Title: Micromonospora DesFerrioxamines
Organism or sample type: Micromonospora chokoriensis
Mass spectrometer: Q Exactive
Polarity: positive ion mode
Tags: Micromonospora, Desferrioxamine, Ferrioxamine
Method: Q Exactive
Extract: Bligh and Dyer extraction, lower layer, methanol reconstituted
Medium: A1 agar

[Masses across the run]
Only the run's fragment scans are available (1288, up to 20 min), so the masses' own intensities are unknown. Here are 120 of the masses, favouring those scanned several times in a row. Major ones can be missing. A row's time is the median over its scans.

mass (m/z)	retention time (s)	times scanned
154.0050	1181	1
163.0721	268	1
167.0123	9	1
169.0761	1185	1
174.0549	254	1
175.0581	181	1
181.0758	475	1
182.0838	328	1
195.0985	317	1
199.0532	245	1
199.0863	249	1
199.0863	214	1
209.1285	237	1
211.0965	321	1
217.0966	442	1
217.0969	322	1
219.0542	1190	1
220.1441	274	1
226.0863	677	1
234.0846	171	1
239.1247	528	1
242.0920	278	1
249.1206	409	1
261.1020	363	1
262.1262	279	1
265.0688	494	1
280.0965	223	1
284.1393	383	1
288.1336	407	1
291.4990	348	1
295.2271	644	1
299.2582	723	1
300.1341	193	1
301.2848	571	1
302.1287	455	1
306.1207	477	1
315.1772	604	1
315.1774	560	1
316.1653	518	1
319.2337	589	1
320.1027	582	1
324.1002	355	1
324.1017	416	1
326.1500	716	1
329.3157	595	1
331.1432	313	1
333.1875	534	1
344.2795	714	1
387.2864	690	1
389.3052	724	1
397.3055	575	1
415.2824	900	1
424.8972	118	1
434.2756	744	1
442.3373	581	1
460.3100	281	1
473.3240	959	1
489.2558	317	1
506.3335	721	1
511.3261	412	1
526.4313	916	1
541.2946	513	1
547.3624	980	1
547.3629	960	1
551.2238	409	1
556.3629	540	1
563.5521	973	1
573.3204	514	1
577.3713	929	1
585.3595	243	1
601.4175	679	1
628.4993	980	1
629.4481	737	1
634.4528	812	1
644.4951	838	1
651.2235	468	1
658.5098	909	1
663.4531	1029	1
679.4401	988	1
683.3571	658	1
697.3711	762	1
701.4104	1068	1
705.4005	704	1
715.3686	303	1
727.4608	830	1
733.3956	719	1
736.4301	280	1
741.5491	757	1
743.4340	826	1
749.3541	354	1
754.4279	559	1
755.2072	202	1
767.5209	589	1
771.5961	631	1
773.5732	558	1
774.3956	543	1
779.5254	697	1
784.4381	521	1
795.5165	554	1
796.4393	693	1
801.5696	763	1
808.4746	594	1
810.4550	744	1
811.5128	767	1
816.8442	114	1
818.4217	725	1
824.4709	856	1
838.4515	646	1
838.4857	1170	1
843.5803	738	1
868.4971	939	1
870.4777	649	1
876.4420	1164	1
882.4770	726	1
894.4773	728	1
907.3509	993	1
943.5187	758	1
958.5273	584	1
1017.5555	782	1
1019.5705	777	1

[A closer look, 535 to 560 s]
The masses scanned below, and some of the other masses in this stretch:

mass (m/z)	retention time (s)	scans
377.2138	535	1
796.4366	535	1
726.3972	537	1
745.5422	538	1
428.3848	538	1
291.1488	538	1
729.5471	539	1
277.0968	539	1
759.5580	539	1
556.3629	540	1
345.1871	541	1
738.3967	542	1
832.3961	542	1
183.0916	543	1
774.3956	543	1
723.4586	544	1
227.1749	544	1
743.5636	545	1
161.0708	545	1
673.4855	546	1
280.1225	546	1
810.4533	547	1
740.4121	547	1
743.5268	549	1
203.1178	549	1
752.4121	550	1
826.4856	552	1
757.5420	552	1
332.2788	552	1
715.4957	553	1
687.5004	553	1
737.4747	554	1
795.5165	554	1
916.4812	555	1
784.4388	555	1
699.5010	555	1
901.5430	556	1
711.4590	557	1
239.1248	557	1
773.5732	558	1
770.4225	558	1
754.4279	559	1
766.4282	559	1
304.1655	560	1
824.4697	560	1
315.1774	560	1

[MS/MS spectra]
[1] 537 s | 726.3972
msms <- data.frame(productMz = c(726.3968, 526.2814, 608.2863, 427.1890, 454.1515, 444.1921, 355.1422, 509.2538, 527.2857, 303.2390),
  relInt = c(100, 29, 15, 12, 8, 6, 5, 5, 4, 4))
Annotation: Unassigned.

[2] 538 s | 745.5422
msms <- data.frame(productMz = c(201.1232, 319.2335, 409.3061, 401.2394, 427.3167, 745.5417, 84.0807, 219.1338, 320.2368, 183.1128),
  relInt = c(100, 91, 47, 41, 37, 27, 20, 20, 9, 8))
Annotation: Ion C37H73N6O9+, likely [M+H]+ of C37H72N6O9; structure open. (p = 0.99).
Peaks: 84.0807: C5H10N+ | 183.1128: C9H15N2O2+ | 201.1232: C9H17N2O3+ | 219.1338: C9H19N2O4+ | 319.2335: C14H31N4O4+ | 401.2394: C18H33N4O6+ | 427.3167: C23H43N2O5+ | 745.5417: precursor

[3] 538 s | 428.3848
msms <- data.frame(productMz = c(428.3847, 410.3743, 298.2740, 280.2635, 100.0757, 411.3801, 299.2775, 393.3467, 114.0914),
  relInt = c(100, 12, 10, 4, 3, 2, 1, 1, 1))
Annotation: Tentative composition C24H50N3O3+. (p = 0.82).
Peaks: 100.0757: C5H10NO+ | 114.0914: C6H12NO+ | 280.2635: C18H34NO+ | 298.2740: C18H36NO2+ | 393.3467: C24H45N2O2+ loss of H2O + NH3 | 410.3743: C24H48N3O2+ loss of H2O | 428.3847: precursor

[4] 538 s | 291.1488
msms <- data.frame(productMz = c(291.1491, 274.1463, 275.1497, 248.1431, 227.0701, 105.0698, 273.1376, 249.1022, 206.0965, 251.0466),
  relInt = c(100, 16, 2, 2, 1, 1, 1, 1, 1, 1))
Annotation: Tentative composition C19H19N2O+. (p = 0.76).
Peaks: 105.0698: C8H9+ | 206.0965: C15H12N+ loss of C4H7NO | 248.1431: C18H18N+ loss of HNCO | 249.1022: C16H13N2O+ loss of C3H6 | 273.1376: C19H17N2+ loss of H2O | 274.1463: C19H18N2+• | 291.1491: precursor

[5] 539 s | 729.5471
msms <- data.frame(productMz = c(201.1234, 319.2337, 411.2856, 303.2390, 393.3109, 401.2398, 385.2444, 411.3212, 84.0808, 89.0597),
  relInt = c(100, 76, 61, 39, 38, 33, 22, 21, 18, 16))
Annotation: Low-mass fragments fit 89.0597 C4H9O2+, 84.0808 C5H10N+. Commonly read as 89.0597 (polyethylene glycol unit), 84.0808 (lysine or pipecolate immonium), though other structures fit. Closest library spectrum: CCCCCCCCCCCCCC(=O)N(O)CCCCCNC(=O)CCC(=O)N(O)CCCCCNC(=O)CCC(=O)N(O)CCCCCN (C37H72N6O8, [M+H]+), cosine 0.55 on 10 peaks; too weak to name it.

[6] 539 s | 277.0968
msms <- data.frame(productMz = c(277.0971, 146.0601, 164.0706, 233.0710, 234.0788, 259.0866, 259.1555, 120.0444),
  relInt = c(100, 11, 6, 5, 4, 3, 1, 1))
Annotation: Ion C17H13N2O2+, likely [M+H]+ of C17H12N2O2; structure open. (p = 0.80).
Peaks: 120.0444: C7H6NO+ | 146.0601: C9H8NO+ | 233.0710: C15H9N2O+ loss of C2H4O | 234.0788: C15H10N2O+• | 259.0866: C17H11N2O+ loss of H2O | 277.0971: precursor

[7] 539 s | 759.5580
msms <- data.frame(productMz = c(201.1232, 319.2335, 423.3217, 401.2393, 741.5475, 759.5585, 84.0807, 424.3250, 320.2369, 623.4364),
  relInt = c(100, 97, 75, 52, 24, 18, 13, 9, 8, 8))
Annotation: Precursor loses H2O to 741.5475. Low-mass fragments fit 84.0807 C5H10N+. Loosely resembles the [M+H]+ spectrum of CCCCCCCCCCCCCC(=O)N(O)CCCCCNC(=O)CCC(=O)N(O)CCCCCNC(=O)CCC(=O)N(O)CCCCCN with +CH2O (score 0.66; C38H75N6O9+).

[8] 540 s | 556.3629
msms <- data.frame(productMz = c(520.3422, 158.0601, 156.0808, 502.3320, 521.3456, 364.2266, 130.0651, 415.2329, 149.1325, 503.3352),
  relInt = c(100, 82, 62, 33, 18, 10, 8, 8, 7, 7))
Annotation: Ion C33H50NO6+, likely [M+H]+ of C33H49NO6; structure open. (p = 0.77).
Peaks: 130.0651: C9H8N+ | 149.1325: C11H17+ | 156.0808: C11H10N+ | 158.0601: C10H8NO+ | 364.2266: C24H30NO2+ | 502.3320: C33H44NO3+ loss of 3 H2O | 520.3422: C33H46NO4+ loss of 2 H2O

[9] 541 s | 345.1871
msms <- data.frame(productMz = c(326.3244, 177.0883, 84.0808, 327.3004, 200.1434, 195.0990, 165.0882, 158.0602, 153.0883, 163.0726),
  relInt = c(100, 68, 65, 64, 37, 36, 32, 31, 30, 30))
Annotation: Low-mass fragments fit 84.0808 C5H10N+. Commonly read as 84.0808 (lysine or pipecolate immonium), though other structures fit.

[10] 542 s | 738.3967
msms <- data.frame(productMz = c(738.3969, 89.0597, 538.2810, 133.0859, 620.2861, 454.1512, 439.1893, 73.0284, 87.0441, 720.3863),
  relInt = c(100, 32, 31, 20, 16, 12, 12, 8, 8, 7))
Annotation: Precursor loses H2O to 720.3863. Low-mass fragments fit 133.0859 C6H13O3+, 89.0597 C4H9O2+, 87.0441 C4H7O2+, 73.0284 C3H5O2+. Commonly read as 133.0859 (polyethylene glycol unit), 89.0597 (polyethylene glycol unit), though other structures fit.

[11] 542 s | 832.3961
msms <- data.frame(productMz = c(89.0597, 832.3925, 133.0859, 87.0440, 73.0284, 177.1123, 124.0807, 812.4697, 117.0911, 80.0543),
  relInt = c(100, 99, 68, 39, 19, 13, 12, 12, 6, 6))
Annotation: Tentative composition C39H62NO18+. (p = 0.57).
Peaks: 73.0284: C3H5O2+ | 87.0440: C4H7O2+ | 89.0597: C4H9O2+ | 117.0911: C6H13O2+ | 133.0859: C6H13O3+ | 177.1123: C8H17O4+ | 832.3925: precursor

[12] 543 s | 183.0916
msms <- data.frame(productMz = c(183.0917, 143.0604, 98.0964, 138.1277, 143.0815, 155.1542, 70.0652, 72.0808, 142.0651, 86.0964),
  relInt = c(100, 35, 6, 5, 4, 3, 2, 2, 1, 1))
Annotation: Ion C12H11N2+, likely [M+H]+ of C12H10N2; structure open. (p = 0.82).
Peaks: 143.0604: C9H7N2+ loss of C3H4 | 183.0917: precursor
Chance of each structure for C12H10N2 [M+H]+: 2-methyl-3-propa-1,2-dienylquinoxaline, C=C=Cc1nc2ccccc2nc1C, p=0.14 | other, p=0.86

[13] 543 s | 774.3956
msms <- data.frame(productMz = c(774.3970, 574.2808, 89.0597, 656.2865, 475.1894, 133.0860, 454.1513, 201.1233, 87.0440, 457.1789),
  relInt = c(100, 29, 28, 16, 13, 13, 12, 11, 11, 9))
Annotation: Low-mass fragments fit 133.0860 C6H13O3+, 89.0597 C4H9O2+, 87.0440 C4H7O2+. Commonly read as 133.0860 (polyethylene glycol unit), 89.0597 (polyethylene glycol unit), though other structures fit.

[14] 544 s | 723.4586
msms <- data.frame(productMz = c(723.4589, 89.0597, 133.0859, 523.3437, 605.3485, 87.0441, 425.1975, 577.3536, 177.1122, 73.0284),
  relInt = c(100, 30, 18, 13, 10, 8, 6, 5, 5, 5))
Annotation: Tentative composition C42H63N2O8+. (p = 0.57).
Peaks: 73.0284: C3H5O2+ | 87.0441: C4H7O2+ | 425.1975: C25H29O6+ | 523.3437: C33H47O5+ | 577.3536: C36H49O6+ | 605.3485: C37H49O7+ | 723.4589: precursor

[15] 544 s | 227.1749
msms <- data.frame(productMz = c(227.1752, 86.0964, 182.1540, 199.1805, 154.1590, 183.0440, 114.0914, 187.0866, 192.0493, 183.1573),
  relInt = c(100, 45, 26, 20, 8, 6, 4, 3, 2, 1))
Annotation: Ion C12H23N2O2+, likely [M+H]+ of C12H22N2O2; structure open. (p = 0.97). Class: Carboxylic acids and derivatives.
Peaks: 86.0964: C5H12N+ | 114.0914: C6H12NO+ | 154.1590: C10H20N+ loss of C2H3NO2 | 182.1540: C11H20NO+ loss of CH3NO | 199.1805: C11H23N2O+ loss of CO | 227.1752: precursor
Chance of each structure for C12H22N2O2 [M+H]+: Cyclo(L-leucyl-leucyl), CC(C)CC1NC(=O)C(CC(C)C)NC1=O, p=0.51 | Cyclo-(Leu-Ile), CCC(C)C1N=C(O)C(CC(C)C)N=C1O, p=0.04 | other, p=0.45

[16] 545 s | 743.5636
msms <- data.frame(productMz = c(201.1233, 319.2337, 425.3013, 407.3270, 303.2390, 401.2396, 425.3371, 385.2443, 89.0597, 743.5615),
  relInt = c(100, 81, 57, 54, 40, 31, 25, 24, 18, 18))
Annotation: [M+H]+ of C38H74N6O8; a weak lead is CC(C)CCCCCCCCCCCC(=O)N(O)CCCCCNC(=O)CCC(=O)N(O)CCCCCNC(=O)CCC(=O)N(O)CCCCCN or something close to it. (p = 0.51). Class: Fatty Acyls.
Peaks: 201.1233: C9H17N2O3+ | 303.2390: C14H31N4O3+ | 319.2337: C14H31N4O4+ | 385.2443: C18H33N4O5+ | 401.2396: C18H33N4O6+ | 407.3270: C24H43N2O3+ | 425.3013: C23H41N2O5+ | 425.3371: C24H45N2O4+ | 743.5615: precursor
Chance of each structure for C38H74N6O8 [M+H]+: CC(C)CCCCCCCCCCCC(=O)N(O)CCCCCNC(=O)CCC(=O)N(O)CCCCCNC(=O)CCC(=O)N(O)CCCCCN, p=0.36 | CCCCCCCCCCCCCCC(=O)N(O)CCCCCNC(=O)CCC(=O)N(O)CCCCCNC(=O)CCC(=O)N(O)CCCCCN (in silico), p=0.04 | other, p=0.60

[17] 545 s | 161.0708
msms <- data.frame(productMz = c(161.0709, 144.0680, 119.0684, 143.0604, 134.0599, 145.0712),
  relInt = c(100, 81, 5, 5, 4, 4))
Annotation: Composition C9H9N2O+; not identified further. (p = 1.00).
Peaks: 134.0599: C8H8NO+ loss of HCN | 143.0604: C9H7N2+ loss of H2O | 144.0680: C9H8N2+• | 161.0709: precursor

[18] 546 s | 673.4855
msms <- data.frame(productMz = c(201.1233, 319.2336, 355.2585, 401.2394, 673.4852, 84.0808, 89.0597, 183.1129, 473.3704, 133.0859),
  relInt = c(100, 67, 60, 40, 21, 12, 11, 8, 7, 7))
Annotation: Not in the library, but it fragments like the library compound (CCCCCCCCCCCCCC(=O)N(O)CCCCCNC(=O)CCC(=O)N(O)CCCCCNC(=O)CCC(=O)N(O)CCCCCN) offset by -56.0626 = -C4H8. Ion C33H65N6O8+, neutral C33H64N6O8. Suggests C4H8 fewer (shorter chain). The formula is firmer than the structure.
Peaks: 183.1129: C9H15N2O2+ | 201.1233: C9H17N2O3+ | 401.2394: C18H33N4O6+ | 473.3704: C24H49N4O5+ | 673.4852: precursor

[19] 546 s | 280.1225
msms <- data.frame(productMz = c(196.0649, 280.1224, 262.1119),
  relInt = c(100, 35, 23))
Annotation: Ion C12H18N5OS+, likely [M+H]+ of C12H17N5OS; structure open. (p = 0.97).
Peaks: 196.0649: C7H10N5S+ loss of C5H8O | 262.1119: C12H16N5S+ loss of H2O | 280.1224: precursor
Chance of each structure for C12H17N5OS [M+H]+: CSc1nc(NCC=C(C)CO)c2c(ncn2C)n1, p=0.19 | CSc1nc(NCC=C(C)CO)c2ncn(C)c2n1 (in silico), p=0.06 | CSc1nc(N(C)CC=C(C)CO)c2[nH]cnc2n1 (in silico), p=0.04 | other, p=0.71

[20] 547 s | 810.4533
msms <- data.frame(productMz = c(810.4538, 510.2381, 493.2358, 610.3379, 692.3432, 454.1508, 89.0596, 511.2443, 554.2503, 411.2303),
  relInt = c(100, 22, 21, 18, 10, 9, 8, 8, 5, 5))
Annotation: Low-mass fragments fit 89.0596 C4H9O2+. Commonly read as 89.0596 (polyethylene glycol unit), though other structures fit.

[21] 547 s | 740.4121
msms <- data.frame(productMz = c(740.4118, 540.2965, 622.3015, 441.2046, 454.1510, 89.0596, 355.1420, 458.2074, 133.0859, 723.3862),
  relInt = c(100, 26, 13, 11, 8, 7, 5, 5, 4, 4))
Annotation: Precursor loses NH3 to 723.3862. Low-mass fragments fit 133.0859 C6H13O3+, 89.0596 C4H9O2+. Commonly read as 133.0859 (polyethylene glycol unit), 89.0596 (polyethylene glycol unit), though other structures fit.

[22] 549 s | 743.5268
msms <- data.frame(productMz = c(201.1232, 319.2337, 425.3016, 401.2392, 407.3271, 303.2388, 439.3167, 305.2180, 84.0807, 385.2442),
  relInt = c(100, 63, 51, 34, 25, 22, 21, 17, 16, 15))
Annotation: Ion C37H71N6O9+, likely [M+H]+ of C37H70N6O9; structure open. (p = 0.82). Class: Fatty Acyls.
Peaks: 84.0807: C5H10N+ | 201.1232: C9H17N2O3+ | 303.2388: C14H31N4O3+ | 305.2180: C13H29N4O4+ | 319.2337: C14H31N4O4+ | 401.2392: C18H33N4O6+ | 407.3271: C24H43N2O3+ | 425.3016: C23H41N2O5+ | 439.3167: C24H43N2O5+

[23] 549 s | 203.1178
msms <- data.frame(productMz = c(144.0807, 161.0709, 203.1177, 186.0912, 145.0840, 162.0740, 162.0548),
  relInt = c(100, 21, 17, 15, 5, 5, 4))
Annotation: Ion C12H15N2O+, likely [M+H]+ of C12H14N2O; structure open. (p = 0.94). Class: Indoles and derivatives.
Peaks: 144.0807: C10H10N+ loss of C2H5NO | 161.0709: C9H9N2O+ loss of C3H6 | 186.0912: C12H12NO+ loss of NH3 | 203.1177: precursor
Chance of each structure for C12H14N2O [M+H]+: N-Acetyltryptamine, CC(=O)NCCc1c[nH]c2ccccc12, p=0.19 | other, p=0.81

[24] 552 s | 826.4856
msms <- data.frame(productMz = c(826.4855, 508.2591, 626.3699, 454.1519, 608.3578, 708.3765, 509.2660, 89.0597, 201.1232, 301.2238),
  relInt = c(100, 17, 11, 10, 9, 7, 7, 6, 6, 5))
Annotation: Low-mass fragments fit 89.0597 C4H9O2+. Commonly read as 89.0597 (polyethylene glycol unit), though other structures fit.

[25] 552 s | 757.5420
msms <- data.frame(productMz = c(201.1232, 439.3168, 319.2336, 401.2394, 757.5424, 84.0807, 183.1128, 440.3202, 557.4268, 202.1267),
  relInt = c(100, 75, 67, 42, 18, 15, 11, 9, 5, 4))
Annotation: Level 3: related to the [M+H]+ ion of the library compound, CCCCCCCCCCCCCC(=O)N(O)CCCCCNC(=O)CCC(=O)N(O)CCCCCNC(=O)CCC(=O)N(O)CCCCCN, with +CO (+27.9949 Da). Formula C38H72N6O9, [M+H]+. The formula is firmer than the structure.
Peaks: 183.1128: C9H15N2O2+ | 201.1232: C9H17N2O3+ | 401.2394: C18H33N4O6+ | 439.3168: C24H43N2O5+ | 757.5424: precursor

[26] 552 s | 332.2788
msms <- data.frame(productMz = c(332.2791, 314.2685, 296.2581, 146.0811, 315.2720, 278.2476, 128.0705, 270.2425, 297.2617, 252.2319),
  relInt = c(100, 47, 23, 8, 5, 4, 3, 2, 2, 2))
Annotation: Ion C18H38NO4+, likely [M+H]+ of C18H37NO4; structure open. (p = 0.96).
Peaks: 128.0705: C6H10NO2+ | 146.0811: C6H12NO3+ | 252.2319: C16H30NO+ | 270.2425: C16H32NO2+ loss of C2H6O2 | 278.2476: C18H32NO+ loss of 3 H2O | 296.2581: C18H34NO2+ loss of 2 H2O | 314.2685: C18H36NO3+ loss of H2O | 332.2791: precursor
Chance of each structure for C18H37NO4 [M+H]+: CCCCCCCCCCCCC(O)C1NC(CO)C(O)C1O, p=0.21 | batzellaside A, CCCCCCCCCCC(O)CC1CC(O)C(O)C(CO)N1, p=0.18 | 1-dodecyl-2-(hydroxymethyl)piperidine-3,4,5-triol, CCCCCCCCCCCCN1CC(O)C(O)C(O)C1CO, p=0.07 | CCCCCCCCCCC(O)CC1NC(CO)C(O)CC1O (in silico), p=0.03 | other, p=0.51

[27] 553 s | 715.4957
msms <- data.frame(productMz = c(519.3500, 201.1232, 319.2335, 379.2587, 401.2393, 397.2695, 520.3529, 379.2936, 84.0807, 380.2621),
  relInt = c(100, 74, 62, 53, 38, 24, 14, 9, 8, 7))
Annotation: Low-mass fragments fit 84.0807 C5H10N+.

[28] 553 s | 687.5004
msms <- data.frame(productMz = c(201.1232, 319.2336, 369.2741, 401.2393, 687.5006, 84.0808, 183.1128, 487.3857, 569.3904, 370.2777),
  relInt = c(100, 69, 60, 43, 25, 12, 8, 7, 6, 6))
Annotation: Level 3: related to the [M+H]+ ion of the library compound, CCCCCCCCCCCCCC(=O)N(O)CCCCCNC(=O)CCC(=O)N(O)CCCCCNC(=O)CCC(=O)N(O)CCCCCN, with -C3H6 (-42.0470 Da). Likely C34H66N6O8, observed as [M+H]+. Reads as C3H6 fewer (shorter chain). The scaffold is a hypothesis.
Peaks: 183.1128: C9H15N2O2+ | 201.1232: C9H17N2O3+ | 401.2393: C18H33N4O6+ | 487.3857: C25H51N4O5+ | 569.3904: C29H53N4O7+ | 687.5006: precursor

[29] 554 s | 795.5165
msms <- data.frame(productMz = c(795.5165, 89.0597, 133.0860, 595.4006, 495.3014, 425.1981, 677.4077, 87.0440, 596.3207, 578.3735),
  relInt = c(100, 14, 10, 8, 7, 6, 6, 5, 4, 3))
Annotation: Low-mass fragments fit 133.0860 C6H13O3+, 89.0597 C4H9O2+, 87.0440 C4H7O2+. Commonly read as 133.0860 (polyethylene glycol unit), 89.0597 (polyethylene glycol unit), though other structures fit.

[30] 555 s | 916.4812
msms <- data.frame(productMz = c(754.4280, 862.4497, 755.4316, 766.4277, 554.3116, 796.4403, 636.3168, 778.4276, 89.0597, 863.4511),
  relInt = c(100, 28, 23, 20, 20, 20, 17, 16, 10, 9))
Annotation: Precursor loses 3 H2O to 862.4497, C6H10O5 to 754.4280. Low-mass fragments fit 89.0597 C4H9O2+.

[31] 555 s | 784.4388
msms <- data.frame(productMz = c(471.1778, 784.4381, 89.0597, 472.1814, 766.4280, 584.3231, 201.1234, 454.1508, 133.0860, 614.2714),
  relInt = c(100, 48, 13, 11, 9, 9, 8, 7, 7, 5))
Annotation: Low-mass fragments fit 133.0860 C6H13O3+, 89.0597 C4H9O2+.

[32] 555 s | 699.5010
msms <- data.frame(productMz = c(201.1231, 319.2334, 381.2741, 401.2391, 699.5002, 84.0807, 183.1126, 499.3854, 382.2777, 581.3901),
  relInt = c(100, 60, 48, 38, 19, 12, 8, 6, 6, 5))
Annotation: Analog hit: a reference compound | CCCCCCCCCCCCCC(=O)N(O)CCCCCNC(=O)CCC(=O)N(O)CCCCCNC(=O)CCC(=O)N(O)CCCCCN | [M+H]+ | delta -30.0470 | -C2H6. Ion C35H67N6O8+, neutral C35H66N6O8. Treat the relationship as a lead only.
Peaks: 183.1126: C9H15N2O2+ | 201.1231: C9H17N2O3+ | 401.2391: C18H33N4O6+ | 581.3901: C30H53N4O7+ | 699.5002: precursor

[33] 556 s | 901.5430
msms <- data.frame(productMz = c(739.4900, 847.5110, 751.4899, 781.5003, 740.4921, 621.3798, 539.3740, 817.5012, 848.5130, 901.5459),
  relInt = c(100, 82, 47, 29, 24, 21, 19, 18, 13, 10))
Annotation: Precursor loses 3 H2O to 847.5110, C6H10O5 to 739.4900.

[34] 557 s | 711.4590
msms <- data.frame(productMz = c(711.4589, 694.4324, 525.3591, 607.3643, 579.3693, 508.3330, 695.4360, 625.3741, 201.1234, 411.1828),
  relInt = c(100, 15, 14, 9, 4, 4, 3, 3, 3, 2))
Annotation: Precursor loses NH3 to 694.4324.

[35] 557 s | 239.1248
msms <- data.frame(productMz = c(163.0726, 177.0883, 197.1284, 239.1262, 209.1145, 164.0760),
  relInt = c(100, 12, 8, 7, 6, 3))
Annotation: Not annotated.

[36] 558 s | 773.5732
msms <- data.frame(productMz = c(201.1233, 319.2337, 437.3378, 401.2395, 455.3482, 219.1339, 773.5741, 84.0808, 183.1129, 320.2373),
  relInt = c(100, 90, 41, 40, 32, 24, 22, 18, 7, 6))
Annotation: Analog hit: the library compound | CCCCCCCCCCCCCC(=O)N(O)CCCCCNC(=O)CCC(=O)N(O)CCCCCNC(=O)CCC(=O)N(O)CCCCCN | [M+H]+ | delta +44.0262 | +C2H4O. That gives C39H76N6O9 ([M+H]+). The scaffold is a hypothesis.
Peaks: 183.1129: C9H15N2O2+ | 201.1233: C9H17N2O3+ | 401.2395: C18H33N4O6+ | 455.3482: C25H47N2O5+ | 773.5741: precursor

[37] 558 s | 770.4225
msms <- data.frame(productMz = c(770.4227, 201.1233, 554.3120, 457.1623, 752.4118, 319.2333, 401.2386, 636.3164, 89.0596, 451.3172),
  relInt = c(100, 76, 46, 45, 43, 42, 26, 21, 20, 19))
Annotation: Precursor loses H2O to 752.4118. Low-mass fragments fit 89.0596 C4H9O2+. Commonly read as 89.0596 (polyethylene glycol unit), though other structures fit.

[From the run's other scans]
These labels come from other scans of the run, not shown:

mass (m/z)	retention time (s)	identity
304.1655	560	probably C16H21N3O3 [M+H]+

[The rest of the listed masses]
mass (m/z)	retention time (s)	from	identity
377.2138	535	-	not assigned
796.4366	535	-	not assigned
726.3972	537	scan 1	not assigned
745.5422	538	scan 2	probably C37H72N6O9 [M+H]+
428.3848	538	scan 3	tentatively C24H50N3O3+
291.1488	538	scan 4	tentatively C19H19N2O+
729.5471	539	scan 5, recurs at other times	not assigned (perhaps background, or a peak's tail)
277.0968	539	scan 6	probably C17H12N2O2 [M+H]+
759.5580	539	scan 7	not assigned
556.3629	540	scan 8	probably C33H49NO6 [M+H]+
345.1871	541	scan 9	not assigned
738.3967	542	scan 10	not assigned
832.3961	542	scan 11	tentatively C39H62NO18+
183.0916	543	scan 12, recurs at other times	probably C12H10N2 [M+H]+ (perhaps background, or a peak's tail)
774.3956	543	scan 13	not assigned
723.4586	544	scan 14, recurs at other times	tentatively C42H63N2O8+ (perhaps background, or a peak's tail)
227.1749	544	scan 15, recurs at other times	probably C12H22N2O2 [M+H]+ (perhaps background, or a peak's tail)
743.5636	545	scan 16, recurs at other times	tentatively CC(C)CCCCCCCCCCCC(=O)N(O)CCCCCNC(=O)CCC(=O)N(O)CCCCCNC(=O)CCC(=O)N(O)CCCCCN or an isomer, C38H74N6O8 [M+H]+ (perhaps background, or a peak's tail)
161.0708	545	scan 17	C9H9N2O+
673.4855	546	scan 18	C33H65N6O8+
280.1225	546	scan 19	probably C12H17N5OS [M+H]+
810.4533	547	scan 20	not assigned
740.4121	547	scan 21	not assigned
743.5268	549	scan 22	probably C37H70N6O9 [M+H]+
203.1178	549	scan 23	probably C12H14N2O [M+H]+
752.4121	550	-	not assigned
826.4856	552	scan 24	not assigned
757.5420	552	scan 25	probably C38H72N6O9 [M+H]+
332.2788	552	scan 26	probably C18H37NO4 [M+H]+
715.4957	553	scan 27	not assigned
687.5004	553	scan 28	probably C34H66N6O8 [M+H]+
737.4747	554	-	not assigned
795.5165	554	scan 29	not assigned
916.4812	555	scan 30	not assigned
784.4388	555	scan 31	not assigned
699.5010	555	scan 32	probably C35H66N6O8 [M+H]+
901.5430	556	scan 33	not assigned
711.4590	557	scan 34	not assigned
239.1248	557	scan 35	not assigned
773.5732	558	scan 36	probably C39H76N6O9 [M+H]+
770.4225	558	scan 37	not assigned
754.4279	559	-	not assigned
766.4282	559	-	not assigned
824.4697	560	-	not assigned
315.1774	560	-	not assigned